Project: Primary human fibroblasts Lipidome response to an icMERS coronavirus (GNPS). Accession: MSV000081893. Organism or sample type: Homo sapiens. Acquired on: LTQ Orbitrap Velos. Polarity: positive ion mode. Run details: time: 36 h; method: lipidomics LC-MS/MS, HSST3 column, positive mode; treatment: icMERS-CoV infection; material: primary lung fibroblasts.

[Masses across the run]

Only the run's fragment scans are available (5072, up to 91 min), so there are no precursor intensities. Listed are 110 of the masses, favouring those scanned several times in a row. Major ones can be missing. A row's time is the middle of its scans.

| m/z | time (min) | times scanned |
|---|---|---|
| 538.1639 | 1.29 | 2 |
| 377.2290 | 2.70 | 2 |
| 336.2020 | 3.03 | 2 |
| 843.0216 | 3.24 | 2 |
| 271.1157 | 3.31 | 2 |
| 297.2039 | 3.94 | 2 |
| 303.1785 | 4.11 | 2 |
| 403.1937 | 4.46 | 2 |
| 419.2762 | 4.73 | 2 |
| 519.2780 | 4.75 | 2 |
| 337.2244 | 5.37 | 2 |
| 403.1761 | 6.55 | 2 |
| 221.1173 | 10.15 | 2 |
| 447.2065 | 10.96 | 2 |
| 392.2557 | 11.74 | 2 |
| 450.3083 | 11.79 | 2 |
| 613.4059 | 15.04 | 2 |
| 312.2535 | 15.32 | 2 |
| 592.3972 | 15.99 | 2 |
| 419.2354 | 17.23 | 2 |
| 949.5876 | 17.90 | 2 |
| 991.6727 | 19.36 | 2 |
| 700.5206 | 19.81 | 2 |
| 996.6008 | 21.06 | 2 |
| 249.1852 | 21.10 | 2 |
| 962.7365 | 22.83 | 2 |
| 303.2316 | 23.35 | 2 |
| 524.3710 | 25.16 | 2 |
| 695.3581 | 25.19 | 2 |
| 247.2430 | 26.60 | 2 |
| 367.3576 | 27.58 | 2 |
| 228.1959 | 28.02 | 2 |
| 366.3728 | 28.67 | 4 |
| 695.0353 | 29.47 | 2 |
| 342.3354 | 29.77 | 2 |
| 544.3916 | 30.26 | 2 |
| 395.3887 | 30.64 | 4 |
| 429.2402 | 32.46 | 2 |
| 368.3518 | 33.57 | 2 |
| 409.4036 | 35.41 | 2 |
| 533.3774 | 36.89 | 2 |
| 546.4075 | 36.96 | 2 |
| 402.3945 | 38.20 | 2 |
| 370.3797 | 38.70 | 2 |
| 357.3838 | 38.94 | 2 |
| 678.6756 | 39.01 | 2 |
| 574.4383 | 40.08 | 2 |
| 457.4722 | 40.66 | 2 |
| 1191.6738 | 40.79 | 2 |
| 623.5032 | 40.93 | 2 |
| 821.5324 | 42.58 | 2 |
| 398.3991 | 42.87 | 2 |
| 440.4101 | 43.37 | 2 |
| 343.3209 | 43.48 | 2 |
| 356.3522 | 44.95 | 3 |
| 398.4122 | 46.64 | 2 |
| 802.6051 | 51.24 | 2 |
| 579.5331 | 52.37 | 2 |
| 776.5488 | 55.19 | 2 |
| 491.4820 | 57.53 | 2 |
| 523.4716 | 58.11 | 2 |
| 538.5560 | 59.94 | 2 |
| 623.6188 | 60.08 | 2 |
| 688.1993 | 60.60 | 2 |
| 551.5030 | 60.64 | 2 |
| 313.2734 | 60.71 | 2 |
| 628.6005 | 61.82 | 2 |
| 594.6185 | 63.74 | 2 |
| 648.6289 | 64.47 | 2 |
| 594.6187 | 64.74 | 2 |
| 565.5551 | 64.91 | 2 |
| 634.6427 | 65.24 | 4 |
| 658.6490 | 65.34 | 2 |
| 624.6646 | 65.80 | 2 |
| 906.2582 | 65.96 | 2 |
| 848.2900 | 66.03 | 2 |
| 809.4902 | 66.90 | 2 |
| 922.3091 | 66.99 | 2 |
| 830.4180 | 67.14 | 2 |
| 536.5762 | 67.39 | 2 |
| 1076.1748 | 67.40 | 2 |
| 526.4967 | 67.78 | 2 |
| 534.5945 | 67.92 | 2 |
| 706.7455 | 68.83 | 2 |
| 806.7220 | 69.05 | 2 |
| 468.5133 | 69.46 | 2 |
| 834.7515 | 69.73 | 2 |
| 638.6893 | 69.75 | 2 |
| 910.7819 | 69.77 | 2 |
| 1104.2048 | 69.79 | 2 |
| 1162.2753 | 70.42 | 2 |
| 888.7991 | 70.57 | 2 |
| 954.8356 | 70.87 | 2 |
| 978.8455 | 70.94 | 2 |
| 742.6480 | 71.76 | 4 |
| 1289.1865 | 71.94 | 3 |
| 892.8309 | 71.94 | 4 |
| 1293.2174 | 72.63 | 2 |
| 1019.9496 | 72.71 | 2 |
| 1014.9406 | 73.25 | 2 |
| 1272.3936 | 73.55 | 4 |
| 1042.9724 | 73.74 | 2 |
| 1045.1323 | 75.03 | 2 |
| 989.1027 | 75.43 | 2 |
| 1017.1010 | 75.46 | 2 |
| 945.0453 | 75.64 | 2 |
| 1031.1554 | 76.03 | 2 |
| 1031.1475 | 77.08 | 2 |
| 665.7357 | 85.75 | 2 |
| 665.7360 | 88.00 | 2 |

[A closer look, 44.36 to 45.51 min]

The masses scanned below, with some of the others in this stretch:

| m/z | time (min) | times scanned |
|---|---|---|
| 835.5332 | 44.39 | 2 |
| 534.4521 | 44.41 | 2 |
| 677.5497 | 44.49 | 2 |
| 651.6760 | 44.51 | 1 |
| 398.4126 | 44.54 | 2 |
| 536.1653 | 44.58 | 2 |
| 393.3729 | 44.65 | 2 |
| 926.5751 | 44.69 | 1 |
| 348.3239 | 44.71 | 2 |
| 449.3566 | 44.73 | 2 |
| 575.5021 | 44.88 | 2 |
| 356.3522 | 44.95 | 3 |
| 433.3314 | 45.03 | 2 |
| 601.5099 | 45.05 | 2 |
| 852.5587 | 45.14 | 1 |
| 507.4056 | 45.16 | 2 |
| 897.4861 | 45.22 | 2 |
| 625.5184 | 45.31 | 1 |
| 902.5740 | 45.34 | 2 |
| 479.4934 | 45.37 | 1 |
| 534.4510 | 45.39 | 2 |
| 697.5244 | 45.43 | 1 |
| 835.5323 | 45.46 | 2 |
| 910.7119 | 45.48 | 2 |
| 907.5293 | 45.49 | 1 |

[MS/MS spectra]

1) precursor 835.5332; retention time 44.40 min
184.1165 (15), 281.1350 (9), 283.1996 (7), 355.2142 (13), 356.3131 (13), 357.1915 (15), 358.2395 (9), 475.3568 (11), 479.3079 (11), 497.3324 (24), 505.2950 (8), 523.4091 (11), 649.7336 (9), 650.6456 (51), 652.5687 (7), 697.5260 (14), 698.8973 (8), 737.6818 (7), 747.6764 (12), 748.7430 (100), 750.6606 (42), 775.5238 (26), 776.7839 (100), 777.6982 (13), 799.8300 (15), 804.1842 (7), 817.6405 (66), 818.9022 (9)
Best ion formula, uncertain: C43H80O13P+. This ion alone may not settle the call. Much of the strong signal is not assigned to this ion.

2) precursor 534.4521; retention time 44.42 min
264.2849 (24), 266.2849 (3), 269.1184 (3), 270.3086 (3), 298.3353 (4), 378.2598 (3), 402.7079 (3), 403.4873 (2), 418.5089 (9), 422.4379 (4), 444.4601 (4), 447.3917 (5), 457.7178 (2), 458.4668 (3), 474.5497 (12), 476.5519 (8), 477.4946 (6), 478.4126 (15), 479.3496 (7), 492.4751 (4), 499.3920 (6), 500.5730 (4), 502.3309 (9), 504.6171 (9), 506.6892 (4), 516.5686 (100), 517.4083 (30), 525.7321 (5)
Best ion formula, uncertain: C33H60NO4+. A better scan would help confirm this.

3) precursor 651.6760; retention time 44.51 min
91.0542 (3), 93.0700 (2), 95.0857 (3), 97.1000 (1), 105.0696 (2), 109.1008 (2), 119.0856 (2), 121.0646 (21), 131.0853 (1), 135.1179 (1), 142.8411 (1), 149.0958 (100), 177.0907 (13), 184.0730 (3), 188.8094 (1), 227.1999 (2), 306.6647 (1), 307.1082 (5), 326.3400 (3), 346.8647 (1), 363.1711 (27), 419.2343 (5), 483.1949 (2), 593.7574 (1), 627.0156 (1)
Best ion formula, uncertain: C42H87N2O2+.
Annotated peaks: 149.0958 C10H13O+ | 121.0646 C8H9O+

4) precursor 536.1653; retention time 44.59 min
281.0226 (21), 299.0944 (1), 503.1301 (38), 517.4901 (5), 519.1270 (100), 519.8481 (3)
Reads as siloxane background ion. A better scan would help confirm this.

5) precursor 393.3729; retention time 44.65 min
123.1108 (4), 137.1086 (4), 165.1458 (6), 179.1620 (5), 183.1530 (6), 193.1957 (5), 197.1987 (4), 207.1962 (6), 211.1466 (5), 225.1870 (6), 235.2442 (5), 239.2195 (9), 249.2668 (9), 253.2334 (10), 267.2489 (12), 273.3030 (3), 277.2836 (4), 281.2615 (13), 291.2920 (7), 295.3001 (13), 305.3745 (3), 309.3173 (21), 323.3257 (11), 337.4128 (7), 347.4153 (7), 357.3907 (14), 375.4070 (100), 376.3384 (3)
Best ion formula, uncertain: C26H49O2+. A better scan would help confirm this. Much of the strong signal is not assigned to this ion.

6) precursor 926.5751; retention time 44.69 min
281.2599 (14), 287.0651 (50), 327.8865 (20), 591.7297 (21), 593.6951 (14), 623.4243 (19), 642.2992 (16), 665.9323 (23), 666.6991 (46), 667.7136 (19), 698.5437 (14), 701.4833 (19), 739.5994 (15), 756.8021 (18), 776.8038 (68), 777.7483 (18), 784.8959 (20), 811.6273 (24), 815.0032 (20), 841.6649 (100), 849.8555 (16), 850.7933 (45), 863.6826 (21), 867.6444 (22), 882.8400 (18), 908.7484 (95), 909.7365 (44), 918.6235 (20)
Best ion formula, uncertain: C49H85NO13P+. Much of the strong signal is not assigned to this ion.

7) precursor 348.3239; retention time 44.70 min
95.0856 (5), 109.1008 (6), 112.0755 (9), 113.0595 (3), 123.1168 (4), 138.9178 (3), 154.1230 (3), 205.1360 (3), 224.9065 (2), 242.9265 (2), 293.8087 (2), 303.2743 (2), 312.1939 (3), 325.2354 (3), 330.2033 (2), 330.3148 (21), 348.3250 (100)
Neutral losses: H2O to 330.3148. Tentative formulas, best first: C23H42NO+ 0.87. If right, neutral C23H41NO, [M+H]+. If C23H42NO+: fragment formulas: 330.3148 C23H40N+, 154.1230 C9H16NO+, 123.1168 C9H15+, 112.0755 C6H10NO+, 109.1008 C8H13+, 95.0856 C7H11+. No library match.

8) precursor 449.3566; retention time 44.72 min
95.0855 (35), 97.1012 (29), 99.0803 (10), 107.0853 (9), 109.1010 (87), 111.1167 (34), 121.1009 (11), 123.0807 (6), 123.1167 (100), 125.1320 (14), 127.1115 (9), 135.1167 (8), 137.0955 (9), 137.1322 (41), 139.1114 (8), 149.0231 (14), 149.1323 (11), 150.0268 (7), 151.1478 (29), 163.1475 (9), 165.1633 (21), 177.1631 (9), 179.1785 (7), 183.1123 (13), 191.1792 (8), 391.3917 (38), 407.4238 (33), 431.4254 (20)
Fragments with one fitting formula: 165.1633 C12H21+, 163.1475 C12H19+, 151.1478 C11H19+, 149.1323 C11H17+, 137.1322 C10H17+, 135.1167 C10H15+, 125.1320 C9H17+, 123.1167 C9H15+, 123.0807 C8H11O+, 121.1009 C9H13+, 111.1167 C8H15+, 109.1010 C8H13+, 107.0853 C8H11+, 97.1012 C7H13+, 95.0855 C7H11+. No formula scored well. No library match.

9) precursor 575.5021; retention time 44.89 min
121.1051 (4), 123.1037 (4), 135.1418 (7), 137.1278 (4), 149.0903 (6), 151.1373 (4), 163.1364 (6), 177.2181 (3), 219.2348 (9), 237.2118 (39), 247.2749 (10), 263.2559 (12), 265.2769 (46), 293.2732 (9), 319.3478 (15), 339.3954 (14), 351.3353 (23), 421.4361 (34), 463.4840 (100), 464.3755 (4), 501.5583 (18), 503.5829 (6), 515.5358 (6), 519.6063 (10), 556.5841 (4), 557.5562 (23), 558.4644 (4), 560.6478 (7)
Best ion formula, uncertain: C37H67O4+.

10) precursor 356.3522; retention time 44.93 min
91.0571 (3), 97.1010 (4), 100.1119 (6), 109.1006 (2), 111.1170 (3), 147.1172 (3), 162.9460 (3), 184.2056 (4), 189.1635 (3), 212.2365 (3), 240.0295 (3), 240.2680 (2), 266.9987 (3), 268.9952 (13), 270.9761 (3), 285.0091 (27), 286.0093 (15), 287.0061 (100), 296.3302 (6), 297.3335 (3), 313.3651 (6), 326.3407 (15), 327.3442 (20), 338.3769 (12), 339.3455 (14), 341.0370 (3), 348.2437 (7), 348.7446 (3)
Best ion formula, uncertain: C22H46NO2+. Much of the strong signal is not assigned to this ion.

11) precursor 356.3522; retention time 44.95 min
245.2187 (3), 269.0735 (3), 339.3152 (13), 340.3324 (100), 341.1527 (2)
The ion is C22H46NO2+. Likely class: Fatty Acyls.

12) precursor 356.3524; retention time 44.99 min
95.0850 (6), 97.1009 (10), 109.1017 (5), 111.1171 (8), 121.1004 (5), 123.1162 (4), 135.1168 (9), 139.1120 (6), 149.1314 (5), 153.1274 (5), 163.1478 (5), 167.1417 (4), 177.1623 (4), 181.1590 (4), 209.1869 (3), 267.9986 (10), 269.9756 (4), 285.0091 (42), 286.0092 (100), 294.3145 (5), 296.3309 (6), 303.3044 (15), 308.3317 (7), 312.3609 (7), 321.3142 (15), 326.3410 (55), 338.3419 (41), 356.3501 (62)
Ion C22H46NO2+, likely [M+H]+ of C22H45NO2; structure open.

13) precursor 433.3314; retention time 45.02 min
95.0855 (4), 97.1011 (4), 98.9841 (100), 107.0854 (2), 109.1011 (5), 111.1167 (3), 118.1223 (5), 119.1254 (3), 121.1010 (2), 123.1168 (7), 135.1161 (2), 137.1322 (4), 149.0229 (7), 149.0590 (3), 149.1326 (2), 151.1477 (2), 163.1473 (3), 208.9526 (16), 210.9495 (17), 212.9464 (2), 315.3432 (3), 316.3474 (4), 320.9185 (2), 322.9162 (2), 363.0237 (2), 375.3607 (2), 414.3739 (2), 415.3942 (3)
Fragments with one fitting formula: 123.1168 C9H15+, 118.1223 C6H16NO+. No formula scored well. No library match.

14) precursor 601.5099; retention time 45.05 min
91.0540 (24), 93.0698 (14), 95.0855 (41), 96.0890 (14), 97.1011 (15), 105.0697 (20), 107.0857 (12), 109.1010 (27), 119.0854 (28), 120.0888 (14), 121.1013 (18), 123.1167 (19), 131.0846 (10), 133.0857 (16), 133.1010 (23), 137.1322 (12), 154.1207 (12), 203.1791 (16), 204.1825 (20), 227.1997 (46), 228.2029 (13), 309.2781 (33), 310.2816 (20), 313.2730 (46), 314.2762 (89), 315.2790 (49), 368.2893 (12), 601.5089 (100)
Fragments with one fitting formula: 137.1322 C10H17+, 133.1010 C10H13+, 123.1167 C9H15+, 121.1013 C9H13+, 119.0854 C9H11+, 109.1010 C8H13+, 107.0857 C8H11+, 105.0697 C8H9+, 97.1011 C7H13+, 95.0855 C7H11+, 93.0698 C7H9+, 91.0540 C7H7+. Commonly read as 91.0540 (benzyl or tropylium), though other structures fit. No formula scored well. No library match.

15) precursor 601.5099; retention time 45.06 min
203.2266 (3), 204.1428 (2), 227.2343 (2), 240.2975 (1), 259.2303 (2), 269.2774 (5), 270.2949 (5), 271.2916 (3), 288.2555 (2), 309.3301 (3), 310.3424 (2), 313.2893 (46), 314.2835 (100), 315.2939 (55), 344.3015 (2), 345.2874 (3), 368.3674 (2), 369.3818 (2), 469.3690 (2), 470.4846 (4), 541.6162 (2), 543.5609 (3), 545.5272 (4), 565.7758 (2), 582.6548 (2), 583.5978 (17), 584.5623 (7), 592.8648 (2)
Tentative formulas, best first: C41H65N2O+ 0.09. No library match.

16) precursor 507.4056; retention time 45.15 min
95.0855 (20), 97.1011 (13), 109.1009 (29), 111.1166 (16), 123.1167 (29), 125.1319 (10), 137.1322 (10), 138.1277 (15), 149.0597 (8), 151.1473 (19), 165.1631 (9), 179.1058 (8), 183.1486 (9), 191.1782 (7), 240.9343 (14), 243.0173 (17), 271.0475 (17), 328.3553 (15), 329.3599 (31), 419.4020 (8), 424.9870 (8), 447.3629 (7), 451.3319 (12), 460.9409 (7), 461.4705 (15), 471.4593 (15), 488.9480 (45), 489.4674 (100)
Fragments with one fitting formula: 165.1631 C12H21+, 151.1473 C11H19+, 138.1277 C9H16N+, 137.1322 C10H17+, 125.1319 C9H17+, 123.1167 C9H15+, 111.1166 C8H15+, 109.1009 C8H13+, 97.1011 C7H13+, 95.0855 C7H11+. No formula scored well. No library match.

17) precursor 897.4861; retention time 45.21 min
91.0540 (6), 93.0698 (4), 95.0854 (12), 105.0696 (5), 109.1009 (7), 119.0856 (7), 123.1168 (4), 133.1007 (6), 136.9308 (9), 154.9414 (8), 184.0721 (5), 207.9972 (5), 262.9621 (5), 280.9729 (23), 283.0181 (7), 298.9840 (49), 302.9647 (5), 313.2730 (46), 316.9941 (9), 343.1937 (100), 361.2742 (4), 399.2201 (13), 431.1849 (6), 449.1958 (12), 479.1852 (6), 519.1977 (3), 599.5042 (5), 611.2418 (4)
Fragments with one fitting formula: 133.1007 C10H13+, 119.0856 C9H11+, 109.1009 C8H13+, 95.0854 C7H11+, 91.0540 C7H7+. No formula scored well. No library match.

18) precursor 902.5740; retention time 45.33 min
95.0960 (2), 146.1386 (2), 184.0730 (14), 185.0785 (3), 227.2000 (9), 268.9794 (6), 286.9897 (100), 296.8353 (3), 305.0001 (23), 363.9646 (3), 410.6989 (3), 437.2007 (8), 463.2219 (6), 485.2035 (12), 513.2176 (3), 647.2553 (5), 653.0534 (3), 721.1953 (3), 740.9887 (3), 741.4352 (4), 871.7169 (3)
A weak lead: PI 38:5, C47H81O13P, [M+NH4]+. A better scan would help confirm this.
Annotated peaks: 463.2219 C25H36O6P+ | 227.2000 C14H27O2+ | 184.0730 C5H15NO4P+

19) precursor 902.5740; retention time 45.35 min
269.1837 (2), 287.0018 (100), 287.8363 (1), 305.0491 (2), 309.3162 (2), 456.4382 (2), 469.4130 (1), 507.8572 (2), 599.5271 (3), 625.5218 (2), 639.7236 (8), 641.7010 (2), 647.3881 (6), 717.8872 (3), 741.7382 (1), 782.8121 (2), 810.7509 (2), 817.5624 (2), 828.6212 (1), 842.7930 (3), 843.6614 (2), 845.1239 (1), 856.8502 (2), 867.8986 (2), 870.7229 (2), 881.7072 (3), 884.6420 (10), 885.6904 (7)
A weak lead: PI 38:5, C47H81O13P, [M+NH4]+.

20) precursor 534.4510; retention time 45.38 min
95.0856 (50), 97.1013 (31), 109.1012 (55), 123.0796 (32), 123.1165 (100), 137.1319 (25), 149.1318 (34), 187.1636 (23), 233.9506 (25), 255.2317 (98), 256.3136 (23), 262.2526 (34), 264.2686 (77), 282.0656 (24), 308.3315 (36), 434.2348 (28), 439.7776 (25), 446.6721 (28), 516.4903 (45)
Best ion formula, uncertain: C33H60NO4+.
Annotated peaks: 308.3315 C21H42N+ | 264.2686 C18H34N+ | 262.2526 C18H32N+ | 255.2317 C16H31O2+ | 149.1318 C11H17+ | 137.1319 C10H17+ | 123.1165 C9H15+ | 123.0796 C8H11O+ | 109.1012 C8H13+ | 97.1013 C7H13+ | 95.0856 C7H11+

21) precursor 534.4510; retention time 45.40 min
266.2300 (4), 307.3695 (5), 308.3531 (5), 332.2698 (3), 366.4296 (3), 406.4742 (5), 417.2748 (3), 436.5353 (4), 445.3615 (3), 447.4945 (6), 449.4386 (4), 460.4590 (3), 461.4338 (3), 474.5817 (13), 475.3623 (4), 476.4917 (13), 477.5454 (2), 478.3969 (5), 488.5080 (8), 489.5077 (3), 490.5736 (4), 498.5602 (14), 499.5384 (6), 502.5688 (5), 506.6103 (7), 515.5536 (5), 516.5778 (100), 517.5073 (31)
Best ion formula, uncertain: C33H60NO4+. A better scan would help confirm this.

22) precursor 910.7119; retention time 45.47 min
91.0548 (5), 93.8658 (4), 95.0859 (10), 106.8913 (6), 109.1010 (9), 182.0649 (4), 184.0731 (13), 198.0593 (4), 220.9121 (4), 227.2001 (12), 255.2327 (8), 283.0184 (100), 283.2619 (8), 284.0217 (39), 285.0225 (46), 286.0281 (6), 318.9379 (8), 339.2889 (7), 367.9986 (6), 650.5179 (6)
Fragments with one fitting formula: 109.1010 C8H13+, 95.0859 C7H11+, 91.0548 C7H7+. No formula scored well. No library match.

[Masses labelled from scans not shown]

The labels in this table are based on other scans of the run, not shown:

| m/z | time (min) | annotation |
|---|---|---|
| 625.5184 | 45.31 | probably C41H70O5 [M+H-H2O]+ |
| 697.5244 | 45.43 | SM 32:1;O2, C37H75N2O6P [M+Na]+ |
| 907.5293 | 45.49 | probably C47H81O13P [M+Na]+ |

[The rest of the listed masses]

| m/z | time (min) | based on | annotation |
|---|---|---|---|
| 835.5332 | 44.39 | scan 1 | tentatively C43H80O13P+ (the spectrum may be mixed) |
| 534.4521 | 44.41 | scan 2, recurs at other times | tentatively C33H60NO4+ (perhaps background, or a peak's tail) |
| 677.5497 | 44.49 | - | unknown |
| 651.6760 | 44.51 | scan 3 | tentatively C42H87N2O2+ |
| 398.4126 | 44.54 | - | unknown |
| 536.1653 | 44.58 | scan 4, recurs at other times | probably a siloxane background ion (perhaps background, or a peak's tail) |
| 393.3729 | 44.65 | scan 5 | tentatively C26H49O2+ (the spectrum may be mixed) |
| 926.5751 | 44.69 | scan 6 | tentatively C49H85NO13P+ (the spectrum may be mixed) |
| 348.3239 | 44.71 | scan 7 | unknown |
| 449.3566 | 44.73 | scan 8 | unknown |
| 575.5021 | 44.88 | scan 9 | tentatively C37H67O4+ |
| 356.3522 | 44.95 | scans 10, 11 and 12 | probably C22H45NO2 [M+H]+ |
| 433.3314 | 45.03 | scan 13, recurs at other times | unknown (perhaps background, or a peak's tail) |
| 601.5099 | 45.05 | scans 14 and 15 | unknown |
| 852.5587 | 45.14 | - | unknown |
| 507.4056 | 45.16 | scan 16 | unknown |
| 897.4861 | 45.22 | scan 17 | unknown |
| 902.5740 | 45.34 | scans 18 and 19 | tentatively PI 38:5, C47H81O13P [M+NH4]+ |
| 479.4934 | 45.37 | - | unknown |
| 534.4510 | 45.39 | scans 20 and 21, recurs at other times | tentatively C33H60NO4+ (perhaps background, or a peak's tail) |
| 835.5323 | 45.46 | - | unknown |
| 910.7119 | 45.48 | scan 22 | unknown |